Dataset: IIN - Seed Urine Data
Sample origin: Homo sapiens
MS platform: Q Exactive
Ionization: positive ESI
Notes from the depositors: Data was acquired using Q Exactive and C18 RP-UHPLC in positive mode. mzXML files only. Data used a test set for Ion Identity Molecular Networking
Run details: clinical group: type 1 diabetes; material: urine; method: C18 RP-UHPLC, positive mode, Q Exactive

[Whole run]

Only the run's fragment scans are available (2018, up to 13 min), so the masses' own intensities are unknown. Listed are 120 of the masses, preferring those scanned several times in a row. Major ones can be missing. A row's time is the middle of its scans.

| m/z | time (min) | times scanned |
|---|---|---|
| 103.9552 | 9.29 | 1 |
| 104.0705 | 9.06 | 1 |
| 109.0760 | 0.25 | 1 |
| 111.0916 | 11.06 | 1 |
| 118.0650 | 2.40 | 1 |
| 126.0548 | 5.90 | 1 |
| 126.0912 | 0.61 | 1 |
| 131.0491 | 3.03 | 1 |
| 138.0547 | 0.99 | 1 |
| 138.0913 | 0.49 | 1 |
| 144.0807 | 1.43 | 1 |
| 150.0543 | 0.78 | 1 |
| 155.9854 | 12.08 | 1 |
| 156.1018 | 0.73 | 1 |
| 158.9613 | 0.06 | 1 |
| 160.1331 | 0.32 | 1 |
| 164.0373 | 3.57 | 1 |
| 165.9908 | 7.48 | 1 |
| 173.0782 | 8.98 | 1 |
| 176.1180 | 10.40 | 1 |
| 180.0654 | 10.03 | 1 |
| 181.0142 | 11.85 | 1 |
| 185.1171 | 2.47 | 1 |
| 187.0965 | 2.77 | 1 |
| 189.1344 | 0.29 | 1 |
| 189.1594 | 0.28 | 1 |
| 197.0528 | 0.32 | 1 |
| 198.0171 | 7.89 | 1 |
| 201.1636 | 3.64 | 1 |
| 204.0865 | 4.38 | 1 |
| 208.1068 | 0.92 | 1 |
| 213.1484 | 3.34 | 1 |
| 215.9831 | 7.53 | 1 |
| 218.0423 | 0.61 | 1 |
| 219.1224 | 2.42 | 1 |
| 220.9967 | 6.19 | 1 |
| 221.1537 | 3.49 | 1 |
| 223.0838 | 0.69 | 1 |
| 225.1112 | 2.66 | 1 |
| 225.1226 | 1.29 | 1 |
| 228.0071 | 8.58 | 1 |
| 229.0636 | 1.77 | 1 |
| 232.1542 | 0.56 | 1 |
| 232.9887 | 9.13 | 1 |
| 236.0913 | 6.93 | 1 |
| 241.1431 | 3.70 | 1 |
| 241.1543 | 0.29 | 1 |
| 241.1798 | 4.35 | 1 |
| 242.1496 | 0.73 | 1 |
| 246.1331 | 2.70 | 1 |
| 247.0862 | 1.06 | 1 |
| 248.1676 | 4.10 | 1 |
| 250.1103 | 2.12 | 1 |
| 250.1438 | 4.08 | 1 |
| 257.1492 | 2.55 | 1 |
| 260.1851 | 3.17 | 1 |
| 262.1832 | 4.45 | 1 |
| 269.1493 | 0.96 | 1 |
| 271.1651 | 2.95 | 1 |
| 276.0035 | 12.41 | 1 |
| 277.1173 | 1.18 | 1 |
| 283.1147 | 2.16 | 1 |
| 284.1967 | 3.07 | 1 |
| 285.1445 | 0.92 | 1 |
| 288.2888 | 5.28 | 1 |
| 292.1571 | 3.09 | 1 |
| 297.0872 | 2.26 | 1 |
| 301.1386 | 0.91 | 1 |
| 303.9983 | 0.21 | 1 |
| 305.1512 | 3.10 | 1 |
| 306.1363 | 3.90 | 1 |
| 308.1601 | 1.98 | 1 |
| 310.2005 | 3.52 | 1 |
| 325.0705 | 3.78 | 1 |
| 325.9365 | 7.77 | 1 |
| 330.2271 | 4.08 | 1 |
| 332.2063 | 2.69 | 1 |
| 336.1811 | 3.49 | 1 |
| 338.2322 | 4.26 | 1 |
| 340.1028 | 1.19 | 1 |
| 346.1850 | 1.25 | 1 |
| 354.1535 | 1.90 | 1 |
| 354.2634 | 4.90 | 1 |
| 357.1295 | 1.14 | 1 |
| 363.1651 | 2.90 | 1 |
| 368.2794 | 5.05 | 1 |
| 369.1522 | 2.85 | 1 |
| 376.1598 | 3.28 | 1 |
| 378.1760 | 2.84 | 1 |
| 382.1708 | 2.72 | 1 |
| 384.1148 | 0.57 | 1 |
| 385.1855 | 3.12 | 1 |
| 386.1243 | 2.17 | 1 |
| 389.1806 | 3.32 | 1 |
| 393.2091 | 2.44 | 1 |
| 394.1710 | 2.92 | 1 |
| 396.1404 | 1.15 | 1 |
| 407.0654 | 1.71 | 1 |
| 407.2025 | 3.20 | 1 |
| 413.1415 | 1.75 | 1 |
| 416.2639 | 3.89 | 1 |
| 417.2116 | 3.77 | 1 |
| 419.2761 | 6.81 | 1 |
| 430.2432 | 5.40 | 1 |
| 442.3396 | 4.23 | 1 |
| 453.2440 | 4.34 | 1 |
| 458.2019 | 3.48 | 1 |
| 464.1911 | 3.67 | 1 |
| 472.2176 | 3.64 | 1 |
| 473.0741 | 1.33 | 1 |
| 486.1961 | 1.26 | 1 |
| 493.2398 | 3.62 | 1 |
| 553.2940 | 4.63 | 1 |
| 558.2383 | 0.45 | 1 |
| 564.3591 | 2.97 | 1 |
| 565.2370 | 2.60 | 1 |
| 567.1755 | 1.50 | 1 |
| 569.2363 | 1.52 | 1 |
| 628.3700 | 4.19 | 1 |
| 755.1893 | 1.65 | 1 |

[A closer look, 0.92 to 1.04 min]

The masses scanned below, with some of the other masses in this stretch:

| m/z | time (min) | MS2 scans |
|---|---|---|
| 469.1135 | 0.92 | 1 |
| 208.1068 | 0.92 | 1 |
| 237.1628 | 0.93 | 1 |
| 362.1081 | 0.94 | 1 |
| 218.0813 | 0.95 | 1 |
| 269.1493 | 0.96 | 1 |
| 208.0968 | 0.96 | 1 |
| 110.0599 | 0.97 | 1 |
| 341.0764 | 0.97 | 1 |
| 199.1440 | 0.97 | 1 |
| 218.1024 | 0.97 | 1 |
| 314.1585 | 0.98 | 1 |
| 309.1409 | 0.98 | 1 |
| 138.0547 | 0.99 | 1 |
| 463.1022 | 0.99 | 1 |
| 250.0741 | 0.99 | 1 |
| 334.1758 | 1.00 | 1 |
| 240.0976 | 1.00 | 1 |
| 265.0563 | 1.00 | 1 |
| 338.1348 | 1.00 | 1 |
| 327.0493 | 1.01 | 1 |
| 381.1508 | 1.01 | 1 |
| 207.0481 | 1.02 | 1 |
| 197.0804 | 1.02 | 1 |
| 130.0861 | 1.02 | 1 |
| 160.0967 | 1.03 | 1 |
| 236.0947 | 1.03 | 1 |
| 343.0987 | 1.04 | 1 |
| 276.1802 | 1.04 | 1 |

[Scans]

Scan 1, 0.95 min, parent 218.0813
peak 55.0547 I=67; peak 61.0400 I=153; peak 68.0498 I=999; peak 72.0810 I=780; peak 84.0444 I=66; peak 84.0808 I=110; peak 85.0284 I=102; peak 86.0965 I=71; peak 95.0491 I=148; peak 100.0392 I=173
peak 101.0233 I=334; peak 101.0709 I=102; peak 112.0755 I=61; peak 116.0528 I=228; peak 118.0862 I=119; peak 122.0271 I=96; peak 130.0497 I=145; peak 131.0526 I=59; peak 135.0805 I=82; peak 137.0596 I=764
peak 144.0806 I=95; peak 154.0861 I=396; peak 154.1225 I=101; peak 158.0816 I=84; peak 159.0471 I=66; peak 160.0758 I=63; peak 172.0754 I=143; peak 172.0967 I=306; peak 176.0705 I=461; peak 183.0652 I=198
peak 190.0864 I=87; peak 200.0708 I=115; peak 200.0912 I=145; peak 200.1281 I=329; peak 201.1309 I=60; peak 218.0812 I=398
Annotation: Ion formula probably C12H12NO3+. A better scan would help confirm this. Confidence 0.85.
Annotated peaks:
  55.0547 C4H7+
  68.0498 C4H6N+
  84.0444 C4H6NO+
  85.0284 C4H5O2+
  95.0491 C6H7O+
  100.0392 C4H6NO2+
  101.0233 C4H5O3+
  130.0497 C5H8NO3+ (loss of C7H4)
  135.0805 C9H11O+ (loss of C3HNO2)
  137.0596 C8H9O2+ (loss of C4H3NO)
  144.0806 C10H10N+ (loss of C2H2O3)
  160.0758 C10H10NO+ (loss of C2H2O2)
  172.0754 C11H10NO+ (loss of CH2O2)
  176.0705 C10H10NO2+ (loss of C2H2O)
  190.0864 C11H12NO2+ (loss of CO)
  200.0708 C12H10NO2+ (loss of H2O)
  218.0812 C12H12NO3+ (precursor)

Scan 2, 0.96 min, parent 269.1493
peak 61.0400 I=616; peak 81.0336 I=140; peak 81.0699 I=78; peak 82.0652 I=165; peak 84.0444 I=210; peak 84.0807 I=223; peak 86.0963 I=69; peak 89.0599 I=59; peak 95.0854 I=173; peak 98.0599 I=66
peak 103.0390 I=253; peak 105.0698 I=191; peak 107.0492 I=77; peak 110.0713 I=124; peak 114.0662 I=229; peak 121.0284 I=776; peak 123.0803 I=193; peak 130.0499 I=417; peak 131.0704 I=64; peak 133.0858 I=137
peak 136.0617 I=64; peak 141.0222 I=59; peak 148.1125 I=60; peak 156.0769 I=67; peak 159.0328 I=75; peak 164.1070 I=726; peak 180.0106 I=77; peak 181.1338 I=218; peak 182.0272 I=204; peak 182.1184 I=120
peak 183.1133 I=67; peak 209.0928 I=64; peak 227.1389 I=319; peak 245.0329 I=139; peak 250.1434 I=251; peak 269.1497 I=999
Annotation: Likely formula C13H20N2O4 ([M+H]+, ion C13H21N2O4+). Confidence 0.88. Likely class: Carboxylic acids and derivatives.
Annotated peaks:
  81.0336 C5H5O+
  81.0699 C6H9+
  82.0652 C5H8N+
  84.0444 C4H6NO+
  84.0807 C5H10N+
  86.0963 C5H12N+
  89.0599 C4H9O2+
  95.0854 C7H11+
  98.0599 C5H8NO+
  103.0390 C4H7O3+
  105.0698 C8H9+
  107.0492 C7H7O+
  121.0284 C7H5O2+
  123.0803 C8H11O+
  130.0499 C5H8NO3+
  131.0704 C6H11O3+
  133.0858 C6H13O3+
  148.1125 C10H14N+
  164.1070 C10H14NO+
  181.1338 C10H17N2O+ (loss of C3H4O3)
  182.1184 C10H16NO2+ (loss of C3H5NO2)
  183.1133 C9H15N2O2+ (loss of C4H6O2)
  209.0928 C10H13N2O3+ (loss of C3H8O)
  227.1389 C11H19N2O3+ (loss of C2H2O)
  269.1497 C13H21N2O4+ (precursor)

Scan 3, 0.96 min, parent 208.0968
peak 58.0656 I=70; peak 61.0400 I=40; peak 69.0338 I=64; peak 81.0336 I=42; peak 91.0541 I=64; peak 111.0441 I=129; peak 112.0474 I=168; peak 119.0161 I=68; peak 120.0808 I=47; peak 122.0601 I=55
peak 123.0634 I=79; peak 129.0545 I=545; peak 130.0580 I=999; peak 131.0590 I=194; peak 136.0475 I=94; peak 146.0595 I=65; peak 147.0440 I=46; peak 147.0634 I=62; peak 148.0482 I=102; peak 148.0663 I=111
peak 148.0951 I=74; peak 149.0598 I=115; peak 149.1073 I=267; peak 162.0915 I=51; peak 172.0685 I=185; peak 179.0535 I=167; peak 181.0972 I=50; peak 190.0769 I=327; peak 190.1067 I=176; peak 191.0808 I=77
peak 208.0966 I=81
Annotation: Ion formula probably C11H14NO3+. A better scan would help confirm this. Some main peaks are unassigned, so the spectrum may be mixed.

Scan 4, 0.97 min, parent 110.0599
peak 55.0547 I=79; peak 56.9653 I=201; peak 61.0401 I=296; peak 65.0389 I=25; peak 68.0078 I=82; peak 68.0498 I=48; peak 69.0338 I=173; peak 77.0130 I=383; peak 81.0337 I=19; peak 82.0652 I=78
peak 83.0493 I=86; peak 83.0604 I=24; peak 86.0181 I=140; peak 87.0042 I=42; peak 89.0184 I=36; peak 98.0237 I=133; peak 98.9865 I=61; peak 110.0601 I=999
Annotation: Ion formula probably C6H8NO+.

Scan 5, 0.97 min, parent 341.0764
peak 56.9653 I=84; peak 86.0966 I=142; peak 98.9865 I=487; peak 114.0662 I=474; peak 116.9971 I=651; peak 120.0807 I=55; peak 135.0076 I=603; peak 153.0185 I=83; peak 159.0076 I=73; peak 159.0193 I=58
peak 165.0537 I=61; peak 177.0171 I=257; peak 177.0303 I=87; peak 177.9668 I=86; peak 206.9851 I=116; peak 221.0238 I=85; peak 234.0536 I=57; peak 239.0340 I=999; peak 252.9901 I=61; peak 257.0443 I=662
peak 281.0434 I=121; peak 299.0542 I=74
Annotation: By mass alone: 120.0807 C8H10N+, 114.0662 C4H8N3O+, 86.0966 C5H12N+. No confident formula. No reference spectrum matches.

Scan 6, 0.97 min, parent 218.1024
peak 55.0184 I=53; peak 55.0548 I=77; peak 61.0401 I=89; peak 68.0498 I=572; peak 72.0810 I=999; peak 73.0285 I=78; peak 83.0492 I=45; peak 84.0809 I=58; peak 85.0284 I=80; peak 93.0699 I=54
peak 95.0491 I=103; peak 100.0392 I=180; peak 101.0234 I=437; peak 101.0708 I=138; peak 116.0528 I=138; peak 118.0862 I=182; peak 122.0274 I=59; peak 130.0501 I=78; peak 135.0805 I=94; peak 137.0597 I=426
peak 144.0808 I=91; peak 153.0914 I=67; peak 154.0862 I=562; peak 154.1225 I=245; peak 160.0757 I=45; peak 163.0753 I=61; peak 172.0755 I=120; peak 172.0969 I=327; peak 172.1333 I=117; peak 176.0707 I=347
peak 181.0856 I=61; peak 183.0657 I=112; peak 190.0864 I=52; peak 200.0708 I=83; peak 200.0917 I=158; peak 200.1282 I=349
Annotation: [M+H]+ of C9H15NO5; best candidate, uncertain: 2-(3-carboxypropanoylamino)-3-methylbutanoic acid, CC(C)C(NC(=O)CCC(=O)O)C(=O)O. Confidence 0.67.
Ranked candidates for C9H15NO5 [M+H]+:
  2-(3-carboxypropanoylamino)-3-methylbutanoic acid, CC(C)C(NC(=O)CCC(=O)O)C(=O)O: 67%
  N-(3-carboxypropanoyl)-norvaline, CCCC(NC(=O)CCC(=O)O)C(=O)O: 4%
  not listed: 29%
Annotated peaks:
  55.0184 C3H3O+
  55.0548 C4H7+
  68.0498 C4H6N+
  72.0810 C4H10N+
  73.0285 C3H5O2+
  83.0492 C5H7O+
  84.0809 C5H10N+
  85.0284 C4H5O2+
  93.0699 C7H9+
  95.0491 C6H7O+
  100.0392 C4H6NO2+
  101.0234 C4H5O3+
  118.0862 C5H12NO2+
  130.0501 C5H8NO3+ (loss of C4H8O2)
  137.0597 C8H9O2+
  154.0862 C8H12NO2+ (loss of CH2O2 + H2O)
  172.0969 C8H14NO3+ (loss of CH2O2)
  183.0657 C9H11O4+ (loss of H2O + NH3)
  200.0917 C9H14NO4+ (loss of H2O)

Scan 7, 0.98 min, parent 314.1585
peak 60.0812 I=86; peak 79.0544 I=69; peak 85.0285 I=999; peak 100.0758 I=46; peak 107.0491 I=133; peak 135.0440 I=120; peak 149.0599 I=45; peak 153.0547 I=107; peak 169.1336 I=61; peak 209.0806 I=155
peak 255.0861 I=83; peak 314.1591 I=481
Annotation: The ion is C15H24NO6+. Confidence 1.00. Likely class: Fatty Acyls.
Annotated peaks:
  60.0812 C3H10N+
  79.0544 C6H7+
  85.0285 C4H5O2+
  100.0758 C5H10NO+
  107.0491 C7H7O+
  135.0440 C8H7O2+
  149.0599 C9H9O2+
  153.0547 C8H9O3+
  209.0806 C11H13O4+
  255.0861 C12H15O6+ (loss of C3H9N)
  314.1591 C15H24NO6+ (precursor)

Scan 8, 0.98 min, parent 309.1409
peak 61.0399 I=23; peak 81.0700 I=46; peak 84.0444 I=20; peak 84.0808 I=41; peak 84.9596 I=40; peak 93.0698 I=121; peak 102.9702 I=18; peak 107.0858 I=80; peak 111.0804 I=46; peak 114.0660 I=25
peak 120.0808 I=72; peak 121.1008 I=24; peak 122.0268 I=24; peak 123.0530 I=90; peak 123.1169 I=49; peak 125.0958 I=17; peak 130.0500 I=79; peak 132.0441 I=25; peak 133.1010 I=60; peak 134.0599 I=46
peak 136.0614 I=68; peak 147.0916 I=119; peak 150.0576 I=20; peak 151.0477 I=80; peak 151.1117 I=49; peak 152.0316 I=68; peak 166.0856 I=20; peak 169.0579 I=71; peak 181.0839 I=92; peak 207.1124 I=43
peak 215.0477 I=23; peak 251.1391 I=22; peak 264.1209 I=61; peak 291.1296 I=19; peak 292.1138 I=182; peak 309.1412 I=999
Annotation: Likely formula C13H22N2O5 ([M+Na]+, ion C13H22N2NaO5+). Confidence 0.73.
Annotated peaks:
  81.0700 C6H9+
  84.0444 C4H6NO+
  84.0808 C5H10N+
  93.0698 C7H9+
  107.0858 C8H11+
  111.0804 C7H11O+
  120.0808 C8H10N+
  121.1008 C9H13+
  123.0530 C4H8N2NaO+
  123.1169 C9H15+
  125.0958 C8H13O+
  130.0500 C5H8NO3+
  132.0441 C8H6NO+
  133.1010 C10H13+
  134.0599 C8H8NO+
  147.0916 C9H11N2+
  151.0477 C5H8N2NaO2+
  151.1117 C10H15O+
  152.0316 C5H7NNaO3+
  166.0856 C9H12NO2+
  169.0579 C5H10N2NaO3+
  181.0839 C8H14NaO3+
  207.1124 C11H15N2O2+
  251.1391 C13H19N2O3+
  264.1209 C12H19NNaO4+ (loss of CH3NO)
  309.1412 C13H22N2NaO5+ (precursor)

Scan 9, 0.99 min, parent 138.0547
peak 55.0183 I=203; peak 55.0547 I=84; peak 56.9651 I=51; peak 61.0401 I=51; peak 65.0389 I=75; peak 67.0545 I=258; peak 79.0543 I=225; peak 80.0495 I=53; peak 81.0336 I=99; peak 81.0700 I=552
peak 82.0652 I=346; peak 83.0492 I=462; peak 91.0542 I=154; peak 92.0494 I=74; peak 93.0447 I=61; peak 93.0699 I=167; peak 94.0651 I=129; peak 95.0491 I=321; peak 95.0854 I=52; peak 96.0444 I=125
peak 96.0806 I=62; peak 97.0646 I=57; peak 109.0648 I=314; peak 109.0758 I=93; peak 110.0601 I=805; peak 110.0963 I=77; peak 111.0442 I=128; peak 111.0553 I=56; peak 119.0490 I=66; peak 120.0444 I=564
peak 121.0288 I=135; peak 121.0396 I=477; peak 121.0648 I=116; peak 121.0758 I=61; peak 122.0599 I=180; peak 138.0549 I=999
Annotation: The ion is C7H8NO2+. Confidence 1.00.
Annotated peaks:
  55.0183 C3H3O+ (loss of C4H5NO)
  55.0547 C4H7+ (loss of C3HNO2)
  65.0389 C5H5+ (loss of C2H3NO2)
  67.0545 C5H7+ (loss of C2HNO2)
  79.0543 C6H7+ (loss of CHNO2)
  80.0495 C5H6N+ (loss of C2H2O2)
  81.0336 C5H5O+ (loss of C2H3NO)
  82.0652 C5H8N+ (loss of C2O2)
  83.0492 C5H7O+ (loss of C2HNO)
  92.0494 C6H6N+ (loss of CH2O2)
  94.0651 C6H8N+ (loss of CO2)
  95.0491 C6H7O+ (loss of HNCO)
  96.0444 C5H6NO+ (loss of C2H2O)
  110.0601 C6H8NO+ (loss of CO)
  111.0442 C6H7O2+ (loss of HCN)
  120.0444 C7H6NO+ (loss of H2O)
  121.0288 C7H5O2+ (loss of NH3)
  138.0549 C7H8NO2+ (precursor)

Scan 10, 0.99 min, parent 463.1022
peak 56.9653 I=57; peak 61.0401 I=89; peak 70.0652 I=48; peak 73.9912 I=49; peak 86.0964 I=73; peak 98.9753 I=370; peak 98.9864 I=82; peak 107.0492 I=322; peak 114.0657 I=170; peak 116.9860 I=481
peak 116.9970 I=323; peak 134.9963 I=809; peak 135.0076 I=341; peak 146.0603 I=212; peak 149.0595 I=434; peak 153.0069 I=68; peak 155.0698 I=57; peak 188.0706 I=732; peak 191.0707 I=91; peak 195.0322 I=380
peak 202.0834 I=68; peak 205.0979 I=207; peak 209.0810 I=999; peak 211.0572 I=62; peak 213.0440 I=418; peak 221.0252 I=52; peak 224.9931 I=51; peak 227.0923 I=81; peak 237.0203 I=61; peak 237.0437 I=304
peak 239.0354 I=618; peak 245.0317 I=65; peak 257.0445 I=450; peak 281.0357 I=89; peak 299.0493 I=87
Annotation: By mass alone: 114.0657 C4H8N3O+, 107.0492 C7H7O+, 86.0964 C5H12N+. No confident formula. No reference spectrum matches.

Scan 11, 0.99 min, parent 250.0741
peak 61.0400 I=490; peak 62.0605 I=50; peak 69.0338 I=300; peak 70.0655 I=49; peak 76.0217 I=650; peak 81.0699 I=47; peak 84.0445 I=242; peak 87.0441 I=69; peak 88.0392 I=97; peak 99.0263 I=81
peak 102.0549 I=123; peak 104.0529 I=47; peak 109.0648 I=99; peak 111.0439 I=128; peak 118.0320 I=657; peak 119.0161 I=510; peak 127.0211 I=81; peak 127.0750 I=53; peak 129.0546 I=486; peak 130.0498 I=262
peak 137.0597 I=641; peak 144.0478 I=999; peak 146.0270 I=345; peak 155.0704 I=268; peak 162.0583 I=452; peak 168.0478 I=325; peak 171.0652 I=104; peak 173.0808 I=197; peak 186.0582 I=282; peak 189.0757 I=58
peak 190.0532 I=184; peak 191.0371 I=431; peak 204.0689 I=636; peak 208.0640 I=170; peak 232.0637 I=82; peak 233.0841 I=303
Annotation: Likely formula C9H15NO5S ([M+H]+, ion C9H16NO5S+). Confidence 0.95. Likely class: Carboxylic acids and derivatives.
Ranked candidates for C9H15NO5S [M+H]+:
  CC(=O)NC(CSCC(C)C(=O)O)C(=O)O: 35%
  3-[(2R)-2-acetamido-2-carboxyethyl]sulfanylbutanoic acid, CC(=O)NC(CSC(C)CC(=O)O)C(=O)O: 26%
  not listed: 39%
Annotated peaks:
  62.0605 C2H8NO+
  69.0338 C4H5O+
  70.0655 C4H8N+
  76.0217 C2H6NS+
  81.0699 C6H9+
  84.0445 C4H6NO+
  87.0441 C4H7O2+
  88.0392 C3H6NO2+
  99.0263 C5H7S+
  102.0549 C4H8NO2+
  104.0529 C4H10NS+
  109.0648 C7H9O+
  111.0439 C6H7O2+
  118.0320 C4H8NOS+
  119.0161 C4H7O2S+
  127.0211 C6H7OS+
  127.0750 C7H11O2+
  129.0546 C6H9O3+
  130.0498 C5H8NO3+
  137.0597 C8H9O2+
  144.0478 C6H10NOS+
  146.0270 C5H8NO2S+
  155.0704 C8H11O3+ (loss of CH5NO2S)
  162.0583 C6H12NO2S+ (loss of C3H4O3)
  168.0478 C8H10NOS+
  171.0652 C8H11O4+ (loss of CH5NOS)
  173.0808 C8H13O4+ (loss of CH3NOS)
  186.0582 C8H12NO2S+ (loss of CH2O2 + H2O)
  189.0757 C8H13O5+ (loss of CH3NS)
  190.0532 C7H12NO3S+ (loss of C2H4O2)
  191.0371 C7H11O4S+ (loss of C2H5NO)
  204.0689 C8H14NO3S+ (loss of CH2O2)
  208.0640 C7H14NO4S+ (loss of C2H2O)
  232.0637 C9H14NO4S+ (loss of H2O)

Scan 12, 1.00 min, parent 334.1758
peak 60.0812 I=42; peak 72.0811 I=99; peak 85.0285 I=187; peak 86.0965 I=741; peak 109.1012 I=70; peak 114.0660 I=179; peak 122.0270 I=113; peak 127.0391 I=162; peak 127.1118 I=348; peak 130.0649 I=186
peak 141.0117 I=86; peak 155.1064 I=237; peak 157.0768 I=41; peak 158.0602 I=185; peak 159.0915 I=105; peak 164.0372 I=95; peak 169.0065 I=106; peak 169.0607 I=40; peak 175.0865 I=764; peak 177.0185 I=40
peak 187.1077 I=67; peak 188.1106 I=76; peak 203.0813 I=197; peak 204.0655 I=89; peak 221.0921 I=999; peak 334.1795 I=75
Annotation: Likely calcium adduct ion: CaC11H31N2O5Na+. Confidence 0.54.

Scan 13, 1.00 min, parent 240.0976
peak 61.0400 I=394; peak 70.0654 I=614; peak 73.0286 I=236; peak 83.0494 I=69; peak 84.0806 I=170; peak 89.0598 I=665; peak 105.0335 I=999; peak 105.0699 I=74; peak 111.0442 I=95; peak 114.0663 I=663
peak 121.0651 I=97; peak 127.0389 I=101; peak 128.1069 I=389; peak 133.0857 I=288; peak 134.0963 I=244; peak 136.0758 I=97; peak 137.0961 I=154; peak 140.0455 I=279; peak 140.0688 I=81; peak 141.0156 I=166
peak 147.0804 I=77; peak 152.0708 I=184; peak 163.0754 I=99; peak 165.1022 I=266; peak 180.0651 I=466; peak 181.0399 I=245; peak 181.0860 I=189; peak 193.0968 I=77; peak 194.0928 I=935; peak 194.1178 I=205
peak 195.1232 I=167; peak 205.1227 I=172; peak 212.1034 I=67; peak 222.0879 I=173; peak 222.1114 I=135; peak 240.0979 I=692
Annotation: The ion is C10H14N3O4+. Confidence 0.99.
Annotated peaks:
  70.0654 C4H8N+
  73.0286 C3H5O2+
  83.0494 C5H7O+
  84.0806 C5H10N+
  89.0598 C4H9O2+
  105.0335 C7H5O+
  105.0699 C8H9+
  111.0442 C6H7O2+
  114.0663 C4H8N3O+
  121.0651 C8H9O+
  127.0389 C6H7O3+
  128.1069 C7H14NO+
  134.0963 C9H12N+
  136.0758 C8H10NO+
  137.0961 C9H13O+
  140.0455 C5H6N3O2+
  152.0708 C8H10NO2+ (loss of C2H4N2O2)
  165.1022 C9H13N2O+ (loss of CHNO3)
  180.0651 C9H10NO3+ (loss of CH4N2O)
  194.0928 C9H12N3O2+ (loss of CH2O2)
  212.1034 C9H14N3O3+ (loss of CO)
  222.0879 C10H12N3O3+ (loss of H2O)
  240.0979 C10H14N3O4+ (precursor)

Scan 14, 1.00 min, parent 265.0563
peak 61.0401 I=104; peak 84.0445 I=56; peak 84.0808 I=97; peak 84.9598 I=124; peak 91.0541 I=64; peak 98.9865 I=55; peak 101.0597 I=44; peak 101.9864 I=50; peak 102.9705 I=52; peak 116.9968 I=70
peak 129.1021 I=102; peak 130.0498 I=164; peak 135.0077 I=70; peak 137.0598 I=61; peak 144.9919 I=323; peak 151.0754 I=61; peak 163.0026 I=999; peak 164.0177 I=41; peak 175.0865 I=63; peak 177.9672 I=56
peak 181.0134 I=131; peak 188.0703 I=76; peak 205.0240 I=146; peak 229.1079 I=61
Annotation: By mass alone: 129.1021 C6H13N2O+, 91.0541 C7H7+, 84.0445 C4H6NO+. No confident formula. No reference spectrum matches.

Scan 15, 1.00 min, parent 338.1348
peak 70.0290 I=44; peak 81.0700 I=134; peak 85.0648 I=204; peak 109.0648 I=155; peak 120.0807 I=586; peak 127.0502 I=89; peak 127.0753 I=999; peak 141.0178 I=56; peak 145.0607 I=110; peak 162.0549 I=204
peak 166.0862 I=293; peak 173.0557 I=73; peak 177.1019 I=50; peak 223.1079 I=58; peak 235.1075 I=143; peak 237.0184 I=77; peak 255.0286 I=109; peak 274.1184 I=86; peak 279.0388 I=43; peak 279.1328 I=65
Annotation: Tentatively Asp-Gly-Phe, NC(CC(=O)O)C(=O)NCC(=O)NC(Cc1ccccc1)C(=O)O or a related isomer (C15H19N3O6, [M+H]+). Confidence 0.51.
Ranked candidates for C15H19N3O6 [M+H]+:
  Asp-Gly-Phe, NC(CC(=O)O)C(=O)NCC(=O)NC(Cc1ccccc1)C(=O)O: 22%
  not listed: 78%
Annotated peaks:
  70.0290 C3H4NO+
  81.0700 C6H9+
  85.0648 C5H9O+
  109.0648 C7H9O+
  120.0807 C8H10N+
  127.0502 C5H7N2O2+
  127.0753 C7H11O2+
  141.0178 C6H5O4+
  145.0607 C5H9N2O3+
  162.0549 C9H8NO2+
  166.0862 C9H12NO2+
  173.0557 C6H9N2O4+
  177.1019 C10H13N2O+
  223.1079 C11H15N2O3+
  235.1075 C12H15N2O3+
  274.1184 C14H16N3O3+ (loss of CH2O2 + H2O)
  279.1328 C14H19N2O4+ (loss of CHNO2)

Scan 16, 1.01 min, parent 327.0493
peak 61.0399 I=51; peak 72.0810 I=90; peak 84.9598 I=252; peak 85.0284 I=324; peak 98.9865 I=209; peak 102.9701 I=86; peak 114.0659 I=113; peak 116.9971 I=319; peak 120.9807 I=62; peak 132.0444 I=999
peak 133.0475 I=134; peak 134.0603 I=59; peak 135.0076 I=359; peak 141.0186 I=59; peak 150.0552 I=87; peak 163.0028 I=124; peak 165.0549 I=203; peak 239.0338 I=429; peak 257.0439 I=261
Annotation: Likely calcium adduct ion: CaC11H15N2O7+. Confidence 0.55.

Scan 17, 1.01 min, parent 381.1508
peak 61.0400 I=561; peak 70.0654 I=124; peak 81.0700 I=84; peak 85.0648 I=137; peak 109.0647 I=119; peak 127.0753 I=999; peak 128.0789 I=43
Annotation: By mass alone: 127.0753 C7H11O2+, 109.0647 C7H9O+, 85.0648 C5H9O+, 81.0700 C6H9+, 70.0654 C4H8N+. Candidate ion formulas, none certain: C14H25N2O10+, score 0.43. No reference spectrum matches.

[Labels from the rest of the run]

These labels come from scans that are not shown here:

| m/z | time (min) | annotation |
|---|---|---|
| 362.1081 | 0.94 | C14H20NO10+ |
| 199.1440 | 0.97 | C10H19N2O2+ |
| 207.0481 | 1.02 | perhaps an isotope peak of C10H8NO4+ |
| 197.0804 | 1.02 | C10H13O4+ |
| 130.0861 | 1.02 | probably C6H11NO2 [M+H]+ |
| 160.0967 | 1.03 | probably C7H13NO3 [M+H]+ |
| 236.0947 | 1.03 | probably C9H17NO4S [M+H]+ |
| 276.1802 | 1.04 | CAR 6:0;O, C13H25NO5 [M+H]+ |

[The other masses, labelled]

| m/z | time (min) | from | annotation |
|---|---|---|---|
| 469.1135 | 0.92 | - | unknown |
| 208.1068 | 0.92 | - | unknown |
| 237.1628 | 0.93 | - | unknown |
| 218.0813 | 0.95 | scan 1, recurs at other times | tentatively C12H12NO3+ (perhaps background, or a peak's tail) |
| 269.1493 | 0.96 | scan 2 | probably C13H20N2O4 [M+H]+ |
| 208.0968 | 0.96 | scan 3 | tentatively C11H14NO3+ (the spectrum may be mixed) |
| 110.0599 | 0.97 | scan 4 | tentatively C6H8NO+ |
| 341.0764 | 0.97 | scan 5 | unknown |
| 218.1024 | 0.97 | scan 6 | tentatively 2-(3-carboxypropanoylamino)-3-methylbutanoic acid, C9H15NO5 [M+H]+ |
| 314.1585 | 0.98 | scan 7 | C15H24NO6+ |
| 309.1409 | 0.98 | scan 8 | probably C13H22N2O5 [M+Na]+ |
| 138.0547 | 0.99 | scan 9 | C7H8NO2+ |
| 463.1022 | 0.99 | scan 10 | unknown |
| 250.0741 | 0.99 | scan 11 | probably C9H15NO5S [M+H]+ |
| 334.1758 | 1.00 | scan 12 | probably a calcium adduct ion |
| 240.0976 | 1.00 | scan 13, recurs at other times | C10H14N3O4+ (perhaps background, or a peak's tail) |
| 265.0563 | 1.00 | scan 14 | unknown |
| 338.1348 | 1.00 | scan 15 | tentatively Asp-Gly-Phe or an isomer, C15H19N3O6 [M+H]+ |
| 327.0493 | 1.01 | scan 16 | probably a calcium adduct ion |
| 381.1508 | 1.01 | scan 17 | unknown |
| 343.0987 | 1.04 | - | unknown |